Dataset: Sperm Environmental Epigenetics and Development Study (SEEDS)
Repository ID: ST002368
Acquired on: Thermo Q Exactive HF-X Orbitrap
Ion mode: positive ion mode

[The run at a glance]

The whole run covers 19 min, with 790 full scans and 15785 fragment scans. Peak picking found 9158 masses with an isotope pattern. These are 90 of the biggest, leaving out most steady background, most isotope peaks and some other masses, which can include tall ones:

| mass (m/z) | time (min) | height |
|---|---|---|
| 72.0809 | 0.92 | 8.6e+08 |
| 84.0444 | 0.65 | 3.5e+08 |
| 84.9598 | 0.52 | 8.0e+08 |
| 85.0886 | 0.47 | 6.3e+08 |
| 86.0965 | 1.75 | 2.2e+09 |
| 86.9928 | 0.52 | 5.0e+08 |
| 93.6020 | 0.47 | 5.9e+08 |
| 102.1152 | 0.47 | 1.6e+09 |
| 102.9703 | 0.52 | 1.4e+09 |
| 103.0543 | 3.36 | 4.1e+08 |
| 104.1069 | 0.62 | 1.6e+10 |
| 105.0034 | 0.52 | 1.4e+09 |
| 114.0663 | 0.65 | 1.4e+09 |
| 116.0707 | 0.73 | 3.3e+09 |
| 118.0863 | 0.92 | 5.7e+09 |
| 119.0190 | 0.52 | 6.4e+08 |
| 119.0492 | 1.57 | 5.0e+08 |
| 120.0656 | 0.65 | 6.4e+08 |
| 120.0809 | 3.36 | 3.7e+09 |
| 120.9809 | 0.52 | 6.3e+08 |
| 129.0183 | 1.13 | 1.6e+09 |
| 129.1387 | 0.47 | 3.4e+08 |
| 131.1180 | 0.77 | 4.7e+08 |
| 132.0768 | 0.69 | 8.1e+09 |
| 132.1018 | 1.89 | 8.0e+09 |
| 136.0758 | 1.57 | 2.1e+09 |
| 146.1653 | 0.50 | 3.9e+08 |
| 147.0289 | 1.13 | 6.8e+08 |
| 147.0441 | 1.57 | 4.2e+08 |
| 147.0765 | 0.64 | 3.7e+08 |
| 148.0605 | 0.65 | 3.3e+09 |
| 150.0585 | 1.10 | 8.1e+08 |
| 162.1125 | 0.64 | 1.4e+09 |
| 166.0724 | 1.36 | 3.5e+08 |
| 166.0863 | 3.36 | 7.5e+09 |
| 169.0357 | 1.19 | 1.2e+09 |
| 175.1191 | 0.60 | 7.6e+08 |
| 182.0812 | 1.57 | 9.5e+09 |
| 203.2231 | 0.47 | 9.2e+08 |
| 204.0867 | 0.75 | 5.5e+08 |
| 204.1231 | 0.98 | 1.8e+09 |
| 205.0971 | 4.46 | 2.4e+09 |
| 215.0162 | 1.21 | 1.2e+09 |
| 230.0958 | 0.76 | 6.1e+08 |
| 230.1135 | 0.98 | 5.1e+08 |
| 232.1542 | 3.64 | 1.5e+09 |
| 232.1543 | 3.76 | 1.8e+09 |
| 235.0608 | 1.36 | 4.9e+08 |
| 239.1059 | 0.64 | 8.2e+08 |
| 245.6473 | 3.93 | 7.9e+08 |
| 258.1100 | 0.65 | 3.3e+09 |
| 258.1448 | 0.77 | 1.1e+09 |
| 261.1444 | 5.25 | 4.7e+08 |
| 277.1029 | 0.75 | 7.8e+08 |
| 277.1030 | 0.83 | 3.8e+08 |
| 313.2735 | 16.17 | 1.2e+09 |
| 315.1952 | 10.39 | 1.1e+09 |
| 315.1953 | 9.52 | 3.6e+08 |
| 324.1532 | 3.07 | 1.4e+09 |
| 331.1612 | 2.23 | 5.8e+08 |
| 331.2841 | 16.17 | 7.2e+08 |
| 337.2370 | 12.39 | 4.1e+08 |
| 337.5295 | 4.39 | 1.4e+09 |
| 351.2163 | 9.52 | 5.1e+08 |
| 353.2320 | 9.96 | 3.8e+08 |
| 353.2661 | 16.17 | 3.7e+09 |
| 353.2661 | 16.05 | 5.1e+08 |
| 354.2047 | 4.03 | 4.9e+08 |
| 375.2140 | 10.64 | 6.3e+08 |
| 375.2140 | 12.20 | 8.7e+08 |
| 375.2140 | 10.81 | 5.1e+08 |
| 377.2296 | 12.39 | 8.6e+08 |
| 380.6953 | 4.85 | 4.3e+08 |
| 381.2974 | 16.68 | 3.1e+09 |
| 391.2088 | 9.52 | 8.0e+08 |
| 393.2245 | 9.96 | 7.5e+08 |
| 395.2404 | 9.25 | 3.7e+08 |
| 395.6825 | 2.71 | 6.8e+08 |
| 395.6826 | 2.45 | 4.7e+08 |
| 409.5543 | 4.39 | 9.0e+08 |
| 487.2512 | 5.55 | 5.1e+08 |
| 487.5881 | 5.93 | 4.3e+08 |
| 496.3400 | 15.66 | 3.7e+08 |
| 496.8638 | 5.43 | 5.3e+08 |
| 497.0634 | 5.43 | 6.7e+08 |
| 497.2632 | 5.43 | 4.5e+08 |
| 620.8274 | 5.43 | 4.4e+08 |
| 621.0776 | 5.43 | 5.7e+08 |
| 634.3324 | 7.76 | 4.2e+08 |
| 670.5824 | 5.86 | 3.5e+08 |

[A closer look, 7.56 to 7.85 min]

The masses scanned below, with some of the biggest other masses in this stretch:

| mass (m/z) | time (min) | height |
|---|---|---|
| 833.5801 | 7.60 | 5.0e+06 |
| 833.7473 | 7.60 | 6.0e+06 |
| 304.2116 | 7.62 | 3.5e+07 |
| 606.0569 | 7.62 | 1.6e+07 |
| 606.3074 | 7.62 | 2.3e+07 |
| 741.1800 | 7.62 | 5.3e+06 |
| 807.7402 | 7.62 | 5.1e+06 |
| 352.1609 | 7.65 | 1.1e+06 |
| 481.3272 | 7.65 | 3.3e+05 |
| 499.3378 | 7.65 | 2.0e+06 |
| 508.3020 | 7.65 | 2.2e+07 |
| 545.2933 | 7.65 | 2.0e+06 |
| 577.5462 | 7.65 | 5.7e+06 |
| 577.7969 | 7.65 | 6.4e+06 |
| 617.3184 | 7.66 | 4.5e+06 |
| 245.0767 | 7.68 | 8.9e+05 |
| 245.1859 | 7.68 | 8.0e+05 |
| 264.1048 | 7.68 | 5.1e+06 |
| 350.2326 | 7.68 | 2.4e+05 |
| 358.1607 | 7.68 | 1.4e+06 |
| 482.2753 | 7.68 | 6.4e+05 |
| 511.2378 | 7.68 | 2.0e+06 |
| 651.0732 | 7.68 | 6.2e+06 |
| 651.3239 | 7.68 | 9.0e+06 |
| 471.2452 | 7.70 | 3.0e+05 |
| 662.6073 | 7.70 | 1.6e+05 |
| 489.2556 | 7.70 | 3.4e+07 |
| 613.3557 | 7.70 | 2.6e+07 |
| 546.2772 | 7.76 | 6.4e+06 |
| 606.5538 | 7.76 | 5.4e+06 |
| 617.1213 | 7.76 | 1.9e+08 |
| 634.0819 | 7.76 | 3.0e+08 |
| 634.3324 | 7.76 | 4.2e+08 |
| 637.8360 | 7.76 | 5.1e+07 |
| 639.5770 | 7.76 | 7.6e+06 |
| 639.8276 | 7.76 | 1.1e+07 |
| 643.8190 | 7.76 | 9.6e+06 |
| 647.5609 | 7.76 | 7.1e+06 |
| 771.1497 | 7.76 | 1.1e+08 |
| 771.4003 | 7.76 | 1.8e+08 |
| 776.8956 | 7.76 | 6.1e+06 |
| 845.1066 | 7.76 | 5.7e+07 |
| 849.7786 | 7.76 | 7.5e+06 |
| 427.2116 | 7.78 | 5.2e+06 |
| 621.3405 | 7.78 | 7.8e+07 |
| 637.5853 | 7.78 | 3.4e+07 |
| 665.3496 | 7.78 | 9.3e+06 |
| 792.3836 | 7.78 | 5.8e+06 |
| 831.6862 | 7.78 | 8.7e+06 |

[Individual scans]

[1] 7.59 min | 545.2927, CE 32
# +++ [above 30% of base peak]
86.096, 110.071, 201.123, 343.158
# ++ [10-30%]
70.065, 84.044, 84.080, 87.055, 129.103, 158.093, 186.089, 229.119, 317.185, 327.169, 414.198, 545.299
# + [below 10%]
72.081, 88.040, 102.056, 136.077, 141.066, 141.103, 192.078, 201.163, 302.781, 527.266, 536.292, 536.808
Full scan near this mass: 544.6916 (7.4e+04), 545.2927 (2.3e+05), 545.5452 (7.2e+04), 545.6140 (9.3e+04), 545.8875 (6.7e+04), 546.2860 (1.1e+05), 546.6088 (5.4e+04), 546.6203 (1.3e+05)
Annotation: C23H41N6O9+; most likely C23H40N6O9 as [M+H]+. No structure assigned. A better scan would help confirm this. The spectrum may be mixed.
Peaks:
m/z 70.065 C4H8N+
m/z 72.081 C4H10N+
m/z 84.044 C4H6NO+
m/z 84.080 C5H10N+
m/z 86.096 C5H12N+
m/z 87.055 C3H7N2O+
m/z 88.040 C3H6NO2+
m/z 102.056 C4H8NO2+
m/z 110.071 C5H8N3+
m/z 129.103 C6H13N2O+
m/z 136.077 C8H10NO+
m/z 141.066 C6H9N2O2+
m/z 141.103 C7H13N2O+
m/z 158.093 C6H12N3O2+
m/z 201.123 C9H17N2O3+
m/z 201.163 C15H21+
m/z 317.185 C18H25N2O3+
m/z 327.169 C16H25NO6+•
m/z 414.198 C17H28N5O7+
m/z 545.299 C23H41N6O9+ (precursor)

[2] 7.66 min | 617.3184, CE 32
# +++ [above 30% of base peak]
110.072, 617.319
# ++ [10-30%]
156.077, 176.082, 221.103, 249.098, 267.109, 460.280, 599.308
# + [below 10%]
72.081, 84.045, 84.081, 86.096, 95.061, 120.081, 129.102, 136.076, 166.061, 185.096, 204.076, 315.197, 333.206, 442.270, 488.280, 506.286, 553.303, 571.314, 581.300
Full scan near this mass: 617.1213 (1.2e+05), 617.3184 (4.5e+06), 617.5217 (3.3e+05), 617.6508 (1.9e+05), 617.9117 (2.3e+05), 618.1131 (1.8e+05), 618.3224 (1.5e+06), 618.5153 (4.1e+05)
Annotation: Candidate ion formulas, none certain: C31H45N4O9+, score 0.66. Top candidate: [M+H]+ of C31H44N4O9. Assuming C31H45N4O9+: fragments: 599.308 C31H43N4O8+, 581.300 C31H41N4O7+, 571.314 C30H43N4O7+, 553.303 C30H41N4O6+, 506.286 C26H40N3O7+, 460.280 C25H38N3O5+, 442.270 C25H36N3O4+, 333.206 C20H29O4+, 267.109 C11H15N4O4+, 249.098 C11H13N4O3+, 185.096 C13H13O+, 176.082 C9H10N3O+, 166.061 C7H8N3O2+, 156.077 C6H10N3O2+, 136.076 C8H10NO+, 129.102 C6H13N2O+, 120.081 C8H10N+, 110.072 C5H8N3+, 95.061 C5H7N2+, 86.096 C5H12N+, 84.081 C5H10N+, 84.045 C4H6NO+, 72.081 C4H10N+. Losses from the precursor: H2O to 599.308, CH2O2 to 571.314, CH2O2 + H2O to 553.303.

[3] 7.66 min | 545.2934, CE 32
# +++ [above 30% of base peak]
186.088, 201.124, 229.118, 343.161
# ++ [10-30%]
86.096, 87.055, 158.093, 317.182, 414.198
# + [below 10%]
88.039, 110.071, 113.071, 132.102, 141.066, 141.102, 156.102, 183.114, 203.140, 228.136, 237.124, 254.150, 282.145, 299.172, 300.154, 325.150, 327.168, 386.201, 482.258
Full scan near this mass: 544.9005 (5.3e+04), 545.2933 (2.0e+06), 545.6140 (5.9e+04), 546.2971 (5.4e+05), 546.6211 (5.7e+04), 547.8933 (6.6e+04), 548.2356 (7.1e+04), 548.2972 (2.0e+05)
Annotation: C23H41N6O9+; most likely C23H40N6O9 as [M+H]+. No structure assigned.
Peaks:
m/z 86.096 C5H12N+
m/z 87.055 C3H7N2O+
m/z 88.039 C3H6NO2+
m/z 132.102 C6H14NO2+
m/z 141.066 C6H9N2O2+
m/z 141.102 C7H13N2O+
m/z 156.102 C8H14NO2+
m/z 158.093 C6H12N3O2+
m/z 183.114 C9H15N2O2+
m/z 186.088 C7H12N3O3+
m/z 201.124 C9H17N2O3+
m/z 203.140 C9H19N2O3+
m/z 229.118 C10H17N2O4+
m/z 317.182 C13H25N4O5+
m/z 327.168 C14H23N4O5+
m/z 343.161 C14H23N4O6+
m/z 414.198 C17H28N5O7+

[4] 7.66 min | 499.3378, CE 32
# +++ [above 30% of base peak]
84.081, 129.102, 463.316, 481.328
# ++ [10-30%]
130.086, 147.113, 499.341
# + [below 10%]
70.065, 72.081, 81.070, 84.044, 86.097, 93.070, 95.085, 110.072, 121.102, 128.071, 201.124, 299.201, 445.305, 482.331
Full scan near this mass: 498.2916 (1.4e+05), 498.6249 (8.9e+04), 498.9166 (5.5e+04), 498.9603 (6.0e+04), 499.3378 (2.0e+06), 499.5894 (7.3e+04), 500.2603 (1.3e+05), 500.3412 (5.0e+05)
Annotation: C26H47N2O7+; most likely C26H46N2O7 as [M+H]+. No structure assigned.
Peaks:
m/z 84.081 C5H10N+
m/z 86.097 C5H12N+
m/z 129.102 C6H13N2O+
m/z 130.086 C6H12NO2+
m/z 147.113 C6H15N2O2+
m/z 445.305 C26H41N2O4+ (3 H2O lost)
m/z 463.316 C26H43N2O5+ (2 H2O lost)
m/z 481.328 C26H45N2O6+ (H2O lost)
m/z 499.341 C26H47N2O7+ (precursor)

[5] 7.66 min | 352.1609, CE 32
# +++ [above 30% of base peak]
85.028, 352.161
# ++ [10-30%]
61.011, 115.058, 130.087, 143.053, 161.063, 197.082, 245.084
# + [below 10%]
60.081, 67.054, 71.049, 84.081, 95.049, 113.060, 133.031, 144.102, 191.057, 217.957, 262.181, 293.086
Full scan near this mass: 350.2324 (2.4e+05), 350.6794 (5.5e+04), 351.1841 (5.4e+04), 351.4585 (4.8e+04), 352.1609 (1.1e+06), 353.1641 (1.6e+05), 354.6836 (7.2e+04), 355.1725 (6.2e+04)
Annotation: By mass alone: 144.102 C7H14NO2+, 130.087 C6H12NO2+, 113.060 C6H9O2+, 95.049 C6H7O+, 85.028 C4H5O2+, 84.081 C5H10N+, 71.049 C4H7O+, 67.054 C5H7+, 60.081 C3H10N+.

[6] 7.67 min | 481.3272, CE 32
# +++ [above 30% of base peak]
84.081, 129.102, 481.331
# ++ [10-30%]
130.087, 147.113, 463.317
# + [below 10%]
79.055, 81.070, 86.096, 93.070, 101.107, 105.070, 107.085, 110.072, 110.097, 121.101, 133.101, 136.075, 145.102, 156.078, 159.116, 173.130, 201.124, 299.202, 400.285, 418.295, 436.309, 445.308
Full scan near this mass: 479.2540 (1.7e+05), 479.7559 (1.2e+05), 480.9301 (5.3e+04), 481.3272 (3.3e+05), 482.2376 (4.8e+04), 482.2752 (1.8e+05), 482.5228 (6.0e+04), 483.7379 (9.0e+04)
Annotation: Comes out with scan 4, and the two masses fit one molecule, C26H46N2O7, as [M+H]+ there and [M+H-H2O]+ here. So this ion is probably C26H45N2O6+.
Peaks:
m/z 81.070 C6H9+
m/z 84.081 C5H10N+
m/z 101.107 C5H13N2+
m/z 105.070 C8H9+
m/z 129.102 C6H13N2O+
m/z 130.087 C6H12NO2+
m/z 133.101 C10H13+
m/z 145.102 C11H13+
m/z 147.113 C6H15N2O2+
m/z 159.116 C12H15+
m/z 445.308 C26H41N2O4+ (2 H2O lost)
m/z 463.317 C26H43N2O5+ (H2O lost)
m/z 481.331 C26H45N2O6+ (precursor)

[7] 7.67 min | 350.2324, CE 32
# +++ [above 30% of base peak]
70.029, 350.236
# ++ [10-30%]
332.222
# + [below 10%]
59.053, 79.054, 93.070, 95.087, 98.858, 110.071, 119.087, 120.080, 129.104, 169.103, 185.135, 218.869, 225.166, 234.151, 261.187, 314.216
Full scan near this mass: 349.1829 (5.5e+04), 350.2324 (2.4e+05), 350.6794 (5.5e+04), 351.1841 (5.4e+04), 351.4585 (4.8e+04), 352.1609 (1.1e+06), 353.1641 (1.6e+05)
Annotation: Candidate ion formulas, none certain: C20H32NO4+, score 0.98. Assuming C20H32NO4+: assigned ions: 332.222 C20H30NO3+, 120.080 C8H10N+, 119.087 C9H11+, 93.070 C7H9+, 79.054 C6H7+, 70.029 C3H4NO+. Losses from the precursor: H2O to 332.222.

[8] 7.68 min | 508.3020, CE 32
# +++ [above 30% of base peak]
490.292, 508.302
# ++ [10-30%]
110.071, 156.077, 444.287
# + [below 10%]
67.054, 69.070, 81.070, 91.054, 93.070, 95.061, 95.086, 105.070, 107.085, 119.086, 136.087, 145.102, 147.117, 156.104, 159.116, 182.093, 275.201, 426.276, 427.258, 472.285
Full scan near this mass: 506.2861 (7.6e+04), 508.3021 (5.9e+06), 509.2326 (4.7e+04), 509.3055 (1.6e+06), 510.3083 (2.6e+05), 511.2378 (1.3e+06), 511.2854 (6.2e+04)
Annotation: C26H42N3O7+; most likely C26H41N3O7 as [M+H]+. No structure assigned.
Peaks:
m/z 110.071 C5H8N3+
m/z 136.087 C7H10N3+
m/z 156.077 C6H10N3O2+
m/z 444.287 C25H38N3O4+ (CH2O2 + H2O lost)
m/z 490.292 C26H40N3O6+ (H2O lost)
m/z 508.302 C26H42N3O7+ (precursor)

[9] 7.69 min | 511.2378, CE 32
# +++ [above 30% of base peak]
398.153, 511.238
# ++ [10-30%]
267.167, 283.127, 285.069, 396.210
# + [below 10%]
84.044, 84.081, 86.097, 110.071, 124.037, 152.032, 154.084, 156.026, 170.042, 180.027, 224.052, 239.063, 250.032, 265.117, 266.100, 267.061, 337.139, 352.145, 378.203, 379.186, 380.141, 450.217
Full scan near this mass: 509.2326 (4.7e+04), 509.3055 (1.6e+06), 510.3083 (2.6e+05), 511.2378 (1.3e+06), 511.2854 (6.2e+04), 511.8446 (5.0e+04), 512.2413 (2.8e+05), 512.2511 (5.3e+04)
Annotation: C21H36N4NaO9+; most likely C21H36N4O9 as [M+Na]+. No structure assigned.
Peaks:
m/z 86.097 C5H12N+
m/z 110.071 C5H8N3+
m/z 152.032 C5H7NNaO3+
m/z 154.084 C6H13NNaO2+
m/z 156.026 C4H7NNaO4+
m/z 170.042 C5H9NNaO4+
m/z 267.061 C11H11N2O6+
m/z 283.127 C11H20N2NaO5+
m/z 285.069 C9H14N2NaO7+
m/z 396.210 C17H31N3NaO6+
m/z 398.153 C15H25N3NaO8+
m/z 511.238 C21H36N4NaO9+ (precursor)

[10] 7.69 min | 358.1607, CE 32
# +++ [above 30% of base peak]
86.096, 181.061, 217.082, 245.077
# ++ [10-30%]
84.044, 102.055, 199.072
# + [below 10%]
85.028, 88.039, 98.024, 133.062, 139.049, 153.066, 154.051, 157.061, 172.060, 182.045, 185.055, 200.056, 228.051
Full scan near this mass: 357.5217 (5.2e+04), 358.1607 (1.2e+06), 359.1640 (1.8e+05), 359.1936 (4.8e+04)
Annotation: Ion formula probably C15H24N3O7+.
Peaks:
m/z 84.044 C4H6NO+
m/z 86.096 C5H12N+
m/z 88.039 C3H6NO2+
m/z 102.055 C4H8NO2+
m/z 157.061 C6H9N2O3+
m/z 172.060 C7H10NO4+
m/z 181.061 C8H9N2O3+
m/z 199.072 C8H11N2O4+
m/z 217.082 C8H13N2O5+
m/z 245.077 C9H13N2O6+

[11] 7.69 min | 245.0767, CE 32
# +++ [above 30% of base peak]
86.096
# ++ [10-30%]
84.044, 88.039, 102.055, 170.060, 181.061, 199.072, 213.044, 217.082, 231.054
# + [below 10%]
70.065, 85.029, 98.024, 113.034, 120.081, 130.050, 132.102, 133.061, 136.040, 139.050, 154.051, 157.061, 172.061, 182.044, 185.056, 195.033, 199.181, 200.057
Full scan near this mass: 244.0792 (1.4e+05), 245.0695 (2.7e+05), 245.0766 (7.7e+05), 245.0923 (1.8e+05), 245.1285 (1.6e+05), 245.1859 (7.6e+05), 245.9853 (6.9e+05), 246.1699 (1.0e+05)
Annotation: Elutes with scan 10, which has this ion among its fragments, so it may be a piece formed before the scan. Without that clue: Ion formula probably C9H13N2O6+. This spectrum alone may not be enough to confirm it. The spectrum may be mixed.

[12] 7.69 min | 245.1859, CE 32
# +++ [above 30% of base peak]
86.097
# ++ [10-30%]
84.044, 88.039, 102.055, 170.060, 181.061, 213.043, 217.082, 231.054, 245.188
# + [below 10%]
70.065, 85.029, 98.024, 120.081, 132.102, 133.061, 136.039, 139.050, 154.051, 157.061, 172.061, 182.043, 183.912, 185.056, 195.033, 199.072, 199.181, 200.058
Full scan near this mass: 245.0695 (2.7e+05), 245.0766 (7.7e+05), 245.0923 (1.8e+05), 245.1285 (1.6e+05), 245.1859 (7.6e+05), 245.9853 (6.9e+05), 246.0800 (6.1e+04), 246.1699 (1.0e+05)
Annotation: The ion is C12H25N2O3+.
Peaks:
m/z 84.044 C4H6NO+
m/z 86.097 C5H12N+
m/z 88.039 C3H6NO2+
m/z 98.024 C4H4NO2+
m/z 102.055 C4H8NO2+
m/z 120.081 C8H10N+
m/z 132.102 C6H14NO2+
m/z 245.188 C12H25N2O3+ (precursor)
Structure candidates for C12H24N2O3 [M+H]+, most likely first:
Leucylleucine, CC(C)CC(N)C(=O)NC(CC(C)C)C(=O)O, p=0.10
H-Leu-Ile-OH, CCC(C)C(NC(=O)C(N)CC(C)C)C(=O)O, p=0.06
not listed, p=0.84

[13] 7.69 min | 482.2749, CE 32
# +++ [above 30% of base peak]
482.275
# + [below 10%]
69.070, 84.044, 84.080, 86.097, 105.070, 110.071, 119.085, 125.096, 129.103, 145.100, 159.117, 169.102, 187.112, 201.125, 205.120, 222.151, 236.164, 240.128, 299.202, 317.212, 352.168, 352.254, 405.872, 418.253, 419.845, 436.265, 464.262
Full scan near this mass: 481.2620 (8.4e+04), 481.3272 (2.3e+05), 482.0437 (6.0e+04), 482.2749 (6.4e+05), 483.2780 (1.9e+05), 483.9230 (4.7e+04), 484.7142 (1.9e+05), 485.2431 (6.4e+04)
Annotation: The ion is C25H40NO8+. A better scan would help confirm this.

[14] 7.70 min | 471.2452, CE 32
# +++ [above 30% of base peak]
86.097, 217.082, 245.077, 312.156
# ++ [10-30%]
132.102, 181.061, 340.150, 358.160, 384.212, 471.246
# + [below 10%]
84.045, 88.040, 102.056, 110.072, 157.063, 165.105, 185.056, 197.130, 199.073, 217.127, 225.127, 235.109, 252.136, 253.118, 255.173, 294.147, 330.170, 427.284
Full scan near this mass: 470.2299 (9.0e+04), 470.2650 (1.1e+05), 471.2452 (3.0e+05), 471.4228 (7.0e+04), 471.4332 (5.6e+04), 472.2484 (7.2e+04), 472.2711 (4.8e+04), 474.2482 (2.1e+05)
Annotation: The ion is C21H35N4O8+.
Peaks:
m/z 84.045 C4H6NO+
m/z 86.097 C5H12N+
m/z 88.040 C3H6NO2+
m/z 110.072 C5H8N3+
m/z 132.102 C6H14NO2+
m/z 181.061 C8H9N2O3+
m/z 185.056 C7H9N2O4+
m/z 217.082 C8H13N2O5+
m/z 245.077 C9H13N2O6+
m/z 253.118 C12H17N2O4+
m/z 312.156 C14H22N3O5+
m/z 330.170 C19H24NO4+
m/z 340.150 C15H22N3O6+
m/z 358.160 C15H24N3O7+
m/z 384.212 C18H30N3O6+ (C3H5NO2 lost)
m/z 471.246 C21H35N4O8+ (precursor)

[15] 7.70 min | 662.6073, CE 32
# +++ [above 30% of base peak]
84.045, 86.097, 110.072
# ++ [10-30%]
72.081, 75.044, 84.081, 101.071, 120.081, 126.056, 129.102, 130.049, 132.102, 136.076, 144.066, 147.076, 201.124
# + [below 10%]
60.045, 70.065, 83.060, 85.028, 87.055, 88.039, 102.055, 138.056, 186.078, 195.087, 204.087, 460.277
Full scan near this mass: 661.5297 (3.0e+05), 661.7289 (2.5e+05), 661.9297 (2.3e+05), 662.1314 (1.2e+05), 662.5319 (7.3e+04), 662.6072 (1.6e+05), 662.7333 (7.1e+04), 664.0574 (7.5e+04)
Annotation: By mass alone: 147.076 C5H11N2O3+, 144.066 C6H10NO3+, 136.076 C8H10NO+, 132.102 C6H14NO2+, 130.049 C5H8NO3+, 129.102 C6H13N2O+, 126.056 C6H8NO2+, 120.081 C8H10N+, 110.072 C5H8N3+, 102.055 C4H8NO2+, 101.071 C4H9N2O+, 88.039 C3H6NO2+, 87.055 C3H7N2O+, 86.097 C5H12N+, 85.028 C4H5O2+, 84.081 C5H10N+, 84.045 C4H6NO+, 83.060 C4H7N2+, 75.044 C3H7O2+, 72.081 C4H10N+, 70.065 C4H8N+, 60.045 C2H6NO+. The spectrum may be mixed.

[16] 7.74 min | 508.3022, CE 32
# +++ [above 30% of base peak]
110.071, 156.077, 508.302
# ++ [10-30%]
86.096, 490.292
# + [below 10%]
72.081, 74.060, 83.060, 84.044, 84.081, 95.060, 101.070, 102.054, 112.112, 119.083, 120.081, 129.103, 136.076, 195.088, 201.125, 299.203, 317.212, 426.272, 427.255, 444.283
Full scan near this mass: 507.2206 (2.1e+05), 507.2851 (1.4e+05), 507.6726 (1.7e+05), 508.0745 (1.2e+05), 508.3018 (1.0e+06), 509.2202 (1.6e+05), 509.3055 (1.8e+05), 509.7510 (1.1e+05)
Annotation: Ion formula probably C26H42N3O7+.
Peaks:
m/z 72.081 C4H10N+
m/z 84.044 C4H6NO+
m/z 84.081 C5H10N+
m/z 86.096 C5H12N+
m/z 110.071 C5H8N3+
m/z 120.081 C8H10N+
m/z 156.077 C6H10N3O2+
m/z 490.292 C26H40N3O6+ (H2O lost)
m/z 508.302 C26H42N3O7+ (precursor)

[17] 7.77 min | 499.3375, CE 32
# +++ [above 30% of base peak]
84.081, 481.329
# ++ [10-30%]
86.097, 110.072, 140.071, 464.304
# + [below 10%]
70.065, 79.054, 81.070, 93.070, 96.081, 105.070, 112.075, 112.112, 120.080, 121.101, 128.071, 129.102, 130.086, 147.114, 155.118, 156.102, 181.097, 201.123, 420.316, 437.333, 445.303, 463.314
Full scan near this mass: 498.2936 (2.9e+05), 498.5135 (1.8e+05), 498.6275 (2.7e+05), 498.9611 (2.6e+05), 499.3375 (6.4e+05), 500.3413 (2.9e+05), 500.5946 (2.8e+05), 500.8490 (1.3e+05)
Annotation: Ion formula probably C26H47N2O7+.
Peaks:
m/z 84.081 C5H10N+
m/z 86.097 C5H12N+
m/z 96.081 C6H10N+
m/z 112.112 C7H14N+
m/z 120.080 C8H10N+
m/z 128.071 C6H10NO2+
m/z 129.102 C6H13N2O+
m/z 130.086 C6H12NO2+
m/z 140.071 C7H10NO2+
m/z 155.118 C8H15N2O+
m/z 156.102 C8H14NO2+
m/z 181.097 C9H13N2O2+
m/z 201.123 C9H17N2O3+
m/z 481.329 C26H45N2O6+ (H2O lost)

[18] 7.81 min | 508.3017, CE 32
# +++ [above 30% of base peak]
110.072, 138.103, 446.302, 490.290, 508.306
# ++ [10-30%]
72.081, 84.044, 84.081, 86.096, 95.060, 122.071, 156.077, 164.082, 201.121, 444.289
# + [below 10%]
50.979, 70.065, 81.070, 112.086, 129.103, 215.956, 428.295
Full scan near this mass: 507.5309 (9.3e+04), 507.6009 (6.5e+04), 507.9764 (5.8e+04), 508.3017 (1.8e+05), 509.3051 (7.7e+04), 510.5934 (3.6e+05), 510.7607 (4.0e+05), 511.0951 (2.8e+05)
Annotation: Candidate ion formulas, none certain: C26H42N3O7+, score 0.77. Top candidate: [M+H]+ of C26H41N3O7. Assuming C26H42N3O7+: fragment formulas: 490.290 C26H40N3O6+, 446.302 C25H40N3O4+, 164.082 C8H10N3O+, 156.077 C6H10N3O2+, 138.103 C7H12N3+, 129.103 C6H13N2O+, 122.071 C6H8N3+, 112.086 C5H10N3+, 110.072 C5H8N3+, 95.060 C5H7N2+, 86.096 C5H12N+, 84.081 C5H10N+, 84.044 C4H6NO+, 81.070 C6H9+, 72.081 C4H10N+, 70.065 C4H8N+.

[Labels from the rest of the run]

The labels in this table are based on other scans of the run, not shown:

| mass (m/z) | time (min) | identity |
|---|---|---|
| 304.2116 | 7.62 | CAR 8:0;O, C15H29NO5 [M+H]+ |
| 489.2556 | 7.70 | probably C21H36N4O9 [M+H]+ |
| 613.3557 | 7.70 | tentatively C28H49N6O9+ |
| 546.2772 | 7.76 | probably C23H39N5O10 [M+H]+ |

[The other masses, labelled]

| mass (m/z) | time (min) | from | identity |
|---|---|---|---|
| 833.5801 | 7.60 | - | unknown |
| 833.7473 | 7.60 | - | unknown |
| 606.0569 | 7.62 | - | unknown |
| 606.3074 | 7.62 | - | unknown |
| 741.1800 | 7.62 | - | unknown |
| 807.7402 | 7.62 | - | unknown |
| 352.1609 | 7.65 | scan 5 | unknown |
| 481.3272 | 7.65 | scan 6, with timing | probably [M+H-H2O]+ of the molecule that gives 499.3378 (C26H46N2O7) |
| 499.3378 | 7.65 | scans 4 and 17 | probably C26H46N2O7 [M+H]+ |
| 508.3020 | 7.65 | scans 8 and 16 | probably C26H41N3O7 [M+H]+ |
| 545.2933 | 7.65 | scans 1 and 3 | probably C23H40N6O9 [M+H]+ (the spectrum may be mixed) |
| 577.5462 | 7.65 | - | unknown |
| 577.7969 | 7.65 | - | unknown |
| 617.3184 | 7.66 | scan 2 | unknown |
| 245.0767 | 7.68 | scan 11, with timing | C9H13N2O6+, probably an in-source fragment of the molecule that gives 358.1607 (tentatively C15H24N3O7+) |
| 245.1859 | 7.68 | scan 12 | C12H25N2O3+ |
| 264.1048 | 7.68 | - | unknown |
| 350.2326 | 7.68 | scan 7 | unknown |
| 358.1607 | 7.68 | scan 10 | tentatively C15H24N3O7+ |
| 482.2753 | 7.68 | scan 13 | probably C25H40NO8+ |
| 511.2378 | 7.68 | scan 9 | probably C21H36N4O9 [M+Na]+ |
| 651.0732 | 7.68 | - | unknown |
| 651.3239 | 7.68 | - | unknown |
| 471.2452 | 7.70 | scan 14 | C21H35N4O8+ |
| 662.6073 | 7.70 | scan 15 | unknown |
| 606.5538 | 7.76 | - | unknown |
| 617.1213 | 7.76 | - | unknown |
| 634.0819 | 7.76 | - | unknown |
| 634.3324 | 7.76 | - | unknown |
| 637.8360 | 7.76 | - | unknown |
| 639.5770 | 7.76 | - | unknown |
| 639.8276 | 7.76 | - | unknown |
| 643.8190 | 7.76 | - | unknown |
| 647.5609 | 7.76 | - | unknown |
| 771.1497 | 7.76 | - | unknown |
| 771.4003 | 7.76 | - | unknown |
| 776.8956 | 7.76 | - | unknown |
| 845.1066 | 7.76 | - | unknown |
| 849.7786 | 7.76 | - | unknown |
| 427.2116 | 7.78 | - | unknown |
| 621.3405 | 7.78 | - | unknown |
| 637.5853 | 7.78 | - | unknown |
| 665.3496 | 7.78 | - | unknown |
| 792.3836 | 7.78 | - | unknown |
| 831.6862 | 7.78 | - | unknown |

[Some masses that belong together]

- At 7.65 min, 2 masses probably come from one molecule, C26H46N2O7: 499.3378 [M+H]+ and 481.3272 [M+H-H2O]+.